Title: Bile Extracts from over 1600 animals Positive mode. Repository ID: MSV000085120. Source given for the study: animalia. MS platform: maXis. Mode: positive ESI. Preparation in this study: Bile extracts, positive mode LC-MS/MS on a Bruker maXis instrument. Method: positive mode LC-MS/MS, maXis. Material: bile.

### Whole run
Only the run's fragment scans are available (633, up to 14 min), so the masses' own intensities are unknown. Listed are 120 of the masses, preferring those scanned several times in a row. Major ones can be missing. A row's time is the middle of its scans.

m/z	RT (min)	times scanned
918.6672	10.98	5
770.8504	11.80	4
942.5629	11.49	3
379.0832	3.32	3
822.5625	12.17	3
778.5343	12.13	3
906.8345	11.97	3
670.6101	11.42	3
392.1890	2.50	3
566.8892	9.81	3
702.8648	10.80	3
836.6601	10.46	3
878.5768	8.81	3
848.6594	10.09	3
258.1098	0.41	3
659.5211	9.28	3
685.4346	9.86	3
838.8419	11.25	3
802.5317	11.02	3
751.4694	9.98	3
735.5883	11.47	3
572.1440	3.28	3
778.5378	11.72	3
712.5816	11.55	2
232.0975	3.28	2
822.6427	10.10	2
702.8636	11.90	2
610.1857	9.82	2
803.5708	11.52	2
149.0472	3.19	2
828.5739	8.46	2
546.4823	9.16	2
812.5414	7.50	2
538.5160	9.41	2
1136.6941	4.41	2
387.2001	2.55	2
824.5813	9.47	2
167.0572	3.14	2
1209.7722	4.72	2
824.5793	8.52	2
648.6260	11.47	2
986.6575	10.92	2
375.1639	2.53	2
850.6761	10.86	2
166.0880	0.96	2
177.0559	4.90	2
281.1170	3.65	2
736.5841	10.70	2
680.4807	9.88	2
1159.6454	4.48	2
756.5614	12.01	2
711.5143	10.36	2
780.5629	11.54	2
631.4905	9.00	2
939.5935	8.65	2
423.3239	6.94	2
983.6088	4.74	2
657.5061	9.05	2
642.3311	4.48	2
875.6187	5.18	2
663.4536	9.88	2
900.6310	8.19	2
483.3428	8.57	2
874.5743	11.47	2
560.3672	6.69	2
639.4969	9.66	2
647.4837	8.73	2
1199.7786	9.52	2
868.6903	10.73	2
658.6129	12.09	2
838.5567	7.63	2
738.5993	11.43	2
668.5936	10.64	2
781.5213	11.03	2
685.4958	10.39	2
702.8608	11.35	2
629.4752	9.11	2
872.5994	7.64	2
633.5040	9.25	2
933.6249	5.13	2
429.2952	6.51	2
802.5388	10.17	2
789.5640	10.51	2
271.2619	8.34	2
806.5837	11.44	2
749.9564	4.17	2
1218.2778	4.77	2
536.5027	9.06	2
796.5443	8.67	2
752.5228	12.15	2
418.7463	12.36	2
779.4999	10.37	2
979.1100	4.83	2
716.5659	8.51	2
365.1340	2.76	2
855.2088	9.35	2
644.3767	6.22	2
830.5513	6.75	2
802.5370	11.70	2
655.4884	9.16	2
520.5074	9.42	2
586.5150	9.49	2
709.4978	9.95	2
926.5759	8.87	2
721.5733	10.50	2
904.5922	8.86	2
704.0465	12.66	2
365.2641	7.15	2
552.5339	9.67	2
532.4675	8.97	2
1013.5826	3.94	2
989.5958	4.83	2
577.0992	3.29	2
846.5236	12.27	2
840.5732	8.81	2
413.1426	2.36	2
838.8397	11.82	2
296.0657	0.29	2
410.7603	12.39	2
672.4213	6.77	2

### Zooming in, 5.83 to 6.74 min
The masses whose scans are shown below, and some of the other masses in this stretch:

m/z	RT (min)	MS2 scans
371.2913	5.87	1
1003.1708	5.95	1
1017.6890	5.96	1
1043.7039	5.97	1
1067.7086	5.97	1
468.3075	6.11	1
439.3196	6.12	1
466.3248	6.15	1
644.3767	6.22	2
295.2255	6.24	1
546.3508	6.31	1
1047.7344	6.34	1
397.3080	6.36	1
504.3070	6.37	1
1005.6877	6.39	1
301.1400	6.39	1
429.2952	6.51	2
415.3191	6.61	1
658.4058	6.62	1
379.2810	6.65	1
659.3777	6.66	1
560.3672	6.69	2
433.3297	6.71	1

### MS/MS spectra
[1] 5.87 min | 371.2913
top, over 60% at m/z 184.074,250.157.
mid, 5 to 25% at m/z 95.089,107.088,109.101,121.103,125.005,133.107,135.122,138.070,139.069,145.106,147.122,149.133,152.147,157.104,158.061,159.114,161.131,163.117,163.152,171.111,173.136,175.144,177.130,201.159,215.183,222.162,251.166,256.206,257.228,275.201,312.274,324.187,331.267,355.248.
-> Small ions: 149.133 C11H17+, 121.103 C9H13+.

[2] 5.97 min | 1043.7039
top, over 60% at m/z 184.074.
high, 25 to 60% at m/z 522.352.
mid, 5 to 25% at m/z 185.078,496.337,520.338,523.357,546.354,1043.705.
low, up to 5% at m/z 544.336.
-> Composition C52H105N2O14P2+; not identified further. Class: Glycerophospholipids.

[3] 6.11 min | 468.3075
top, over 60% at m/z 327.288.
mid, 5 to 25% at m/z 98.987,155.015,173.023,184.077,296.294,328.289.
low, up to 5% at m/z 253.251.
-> Composition C22H47NO7P+; not identified further. Class: Glycerophospholipids.
Annotated peaks:
m/z 184.077 C12H10NO+
m/z 253.251 C17H33O+
m/z 296.294 C19H38NO+
m/z 327.288 C20H39O3+

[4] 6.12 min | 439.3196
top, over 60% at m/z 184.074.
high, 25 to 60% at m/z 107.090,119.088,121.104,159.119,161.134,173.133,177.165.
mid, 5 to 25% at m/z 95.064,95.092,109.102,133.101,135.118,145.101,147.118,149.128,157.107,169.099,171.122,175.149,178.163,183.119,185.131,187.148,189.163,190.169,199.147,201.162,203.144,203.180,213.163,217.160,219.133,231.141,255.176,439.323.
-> Small ions: 173.133 C13H17+, 145.101 C11H13+, 135.118 C10H15+, 109.102 C8H13+.

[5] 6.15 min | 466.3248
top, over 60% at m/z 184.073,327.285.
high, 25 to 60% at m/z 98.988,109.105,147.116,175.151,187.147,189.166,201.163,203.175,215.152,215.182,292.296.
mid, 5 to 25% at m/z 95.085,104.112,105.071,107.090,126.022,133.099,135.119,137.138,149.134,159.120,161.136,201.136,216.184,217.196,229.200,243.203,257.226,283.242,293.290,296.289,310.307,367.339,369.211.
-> Best ion formula, uncertain: C23H49NO6P+. A better scan would help confirm this.

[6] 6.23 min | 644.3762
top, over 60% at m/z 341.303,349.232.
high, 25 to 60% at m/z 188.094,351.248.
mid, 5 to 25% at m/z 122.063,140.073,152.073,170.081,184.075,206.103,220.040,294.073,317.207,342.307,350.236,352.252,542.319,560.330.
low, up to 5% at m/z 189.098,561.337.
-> Likely formula C29H58NO12P ([M+H]+, ion C29H59NO12P+). Class: Glycerophospholipids.
Annotated peaks:
m/z 170.081 C8H12NO3+
m/z 206.103 C8H16NO5+
m/z 294.073 C10H17NO7P+
m/z 341.303 C21H41O3+
m/z 560.330 C28H51NO8P+
m/z 561.337 C25H54O11P+
Chance of each structure for C29H58NO12P [M+H]+:
CCCCCCCCCCCCCCCCCC(=O)OC(CO)COP(=O)(O)OCCNCC1(O)OCC(O)C(O)C1O: 0.20
CCCCCCCCCCCCCCCCCC(=O)OCC(O)COP(=O)(O)OCCNCC1(O)OCC(O)C(O)C1O: 0.19
none of these: 0.61

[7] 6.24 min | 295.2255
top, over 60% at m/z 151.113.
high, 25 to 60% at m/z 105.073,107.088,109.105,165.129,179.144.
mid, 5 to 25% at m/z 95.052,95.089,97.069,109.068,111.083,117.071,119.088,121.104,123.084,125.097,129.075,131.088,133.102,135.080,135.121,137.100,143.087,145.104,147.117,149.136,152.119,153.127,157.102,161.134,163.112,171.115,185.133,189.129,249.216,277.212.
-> Composition C18H31O3+; not identified further. A better scan would help confirm this. Much of the strong signal is not assigned to this ion.

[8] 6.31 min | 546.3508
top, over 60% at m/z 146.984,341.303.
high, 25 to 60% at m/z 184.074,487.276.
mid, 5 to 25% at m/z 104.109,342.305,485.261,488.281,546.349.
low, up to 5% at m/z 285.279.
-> Likely the lipid LPC 18:0 (C26H54NO7P, [M+Na]+).
Annotated peaks:
m/z 104.109 C5H14NO+
m/z 146.984 C4H4O4P+
m/z 285.279 C18H37O2+
m/z 341.303 C21H41O3+
m/z 487.276 C23H45NaO7P+

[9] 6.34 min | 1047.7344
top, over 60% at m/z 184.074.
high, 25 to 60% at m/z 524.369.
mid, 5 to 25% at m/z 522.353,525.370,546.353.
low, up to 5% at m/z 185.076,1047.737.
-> Elutes with scan 8, and together they fit one molecule, C26H54NO7P, as [M+Na]+ there and [2M+H]+ here. That would make the ion C52H109N2O14P2+.

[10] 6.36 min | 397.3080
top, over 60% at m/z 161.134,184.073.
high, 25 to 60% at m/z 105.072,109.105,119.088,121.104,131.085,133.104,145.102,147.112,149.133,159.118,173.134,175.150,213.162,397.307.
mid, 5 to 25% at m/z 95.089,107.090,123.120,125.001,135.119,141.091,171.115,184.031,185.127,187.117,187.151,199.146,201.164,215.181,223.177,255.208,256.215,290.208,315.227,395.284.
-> Small ions: 149.133 C11H17+, 147.112 C6H15N2O2+.

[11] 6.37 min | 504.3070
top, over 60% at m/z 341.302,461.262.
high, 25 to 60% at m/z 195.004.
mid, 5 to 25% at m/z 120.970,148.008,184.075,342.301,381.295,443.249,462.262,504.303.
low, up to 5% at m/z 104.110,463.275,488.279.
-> Lipid LPE 18:0 (C23H48NO7P, [M+Na]+); chains and positions are not fixed.
Annotated peaks:
m/z 341.302 C21H41O3+
m/z 342.301 C20H40NO3+
m/z 381.295 C21H42NaO4+
m/z 443.249 C21H41NaO6P+
m/z 461.262 C21H43NaO7P+
m/z 462.262 C20H42NNaO7P+
m/z 488.279 C22H44NNaO7P+
m/z 504.303 C23H48NNaO7P+ (precursor)

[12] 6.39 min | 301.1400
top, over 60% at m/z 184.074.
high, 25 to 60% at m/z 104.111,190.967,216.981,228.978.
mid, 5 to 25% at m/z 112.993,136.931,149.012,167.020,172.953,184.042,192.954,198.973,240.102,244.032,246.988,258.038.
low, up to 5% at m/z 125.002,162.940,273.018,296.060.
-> Reads as calcium adduct ion (CaC10H26N2O4Na+).

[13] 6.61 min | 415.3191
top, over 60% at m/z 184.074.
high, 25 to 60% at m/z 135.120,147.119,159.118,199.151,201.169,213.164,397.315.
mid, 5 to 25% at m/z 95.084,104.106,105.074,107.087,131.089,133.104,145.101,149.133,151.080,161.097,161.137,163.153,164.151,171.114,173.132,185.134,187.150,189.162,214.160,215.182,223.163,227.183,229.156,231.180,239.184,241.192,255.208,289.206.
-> Small ions: 149.133 C11H17+, 107.087 C8H11+, 104.106 C5H14NO+.

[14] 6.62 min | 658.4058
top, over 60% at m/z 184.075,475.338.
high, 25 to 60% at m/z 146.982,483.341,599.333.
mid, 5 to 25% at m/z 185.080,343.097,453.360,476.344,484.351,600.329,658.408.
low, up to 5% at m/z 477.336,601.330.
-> Best ion formula, uncertain: C32H62NNaO9P+. Class: Glycerophospholipids. A better scan would help confirm this.
Annotated peaks:
m/z 146.982 C2H5NaO4P+
m/z 599.333 C29H53NaO9P+
m/z 600.329 C28H52NNaO9P+
m/z 658.408 C32H62NNaO9P+ (precursor)

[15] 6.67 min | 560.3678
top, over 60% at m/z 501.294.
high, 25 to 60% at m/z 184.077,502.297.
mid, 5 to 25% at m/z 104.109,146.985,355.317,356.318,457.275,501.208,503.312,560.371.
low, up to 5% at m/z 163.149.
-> Tentatively the lipid LPC 19:0 (C27H56NO7P, [M+Na]+).
Annotated peaks:
m/z 104.109 C5H14NO+
m/z 146.985 C4H4O4P+
m/z 163.149 C12H19+
m/z 184.077 C12H10NO+
m/z 501.294 C24H47NaO7P+
m/z 503.312 C24H49NaO7P+
m/z 560.371 C27H56NNaO7P+ (precursor)

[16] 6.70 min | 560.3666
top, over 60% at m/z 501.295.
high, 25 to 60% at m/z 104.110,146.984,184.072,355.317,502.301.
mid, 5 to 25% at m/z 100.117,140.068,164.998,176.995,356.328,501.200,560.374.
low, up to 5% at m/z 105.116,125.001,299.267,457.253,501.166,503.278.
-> Tentatively the lipid LPC 19:0 (C27H56NO7P, [M+Na]+).
Annotated peaks:
m/z 140.068 C5H11NNaO2+
m/z 146.984 C4H4O4P+
m/z 355.317 C22H43O3+
m/z 501.295 C24H47NaO7P+
m/z 560.374 C27H56NNaO7P+ (precursor)

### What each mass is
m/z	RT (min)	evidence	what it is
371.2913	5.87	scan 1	unknown
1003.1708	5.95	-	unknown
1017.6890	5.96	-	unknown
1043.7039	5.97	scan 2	C52H105N2O14P2+
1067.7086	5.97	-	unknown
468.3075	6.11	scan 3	C22H47NO7P+
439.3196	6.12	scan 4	unknown
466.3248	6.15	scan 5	tentatively C23H49NO6P+
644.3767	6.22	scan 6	probably C29H58NO12P [M+H]+
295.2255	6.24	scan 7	probably C18H31O3+ (the spectrum may be mixed)
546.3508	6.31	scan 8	likely LPC 18:0, C26H54NO7P [M+Na]+
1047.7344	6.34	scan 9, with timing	probably [2M+H]+ of the molecule that gives 546.3508 (likely LPC 18:0)
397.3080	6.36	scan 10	unknown
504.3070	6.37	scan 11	LPE 18:0, C23H48NO7P [M+Na]+
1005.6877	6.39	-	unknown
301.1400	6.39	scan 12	probably a calcium adduct ion
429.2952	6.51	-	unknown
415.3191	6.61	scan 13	unknown
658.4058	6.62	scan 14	tentatively C32H62NNaO9P+
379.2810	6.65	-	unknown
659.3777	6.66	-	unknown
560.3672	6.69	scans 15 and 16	tentatively LPC 19:0, C27H56NO7P [M+Na]+
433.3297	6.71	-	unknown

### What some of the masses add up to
- At 6.31 min, 2 masses probably come from one molecule, likely LPC 18:0 (C26H54NO7P): 546.3508 [M+Na]+ and 1047.7344 [2M+H]+.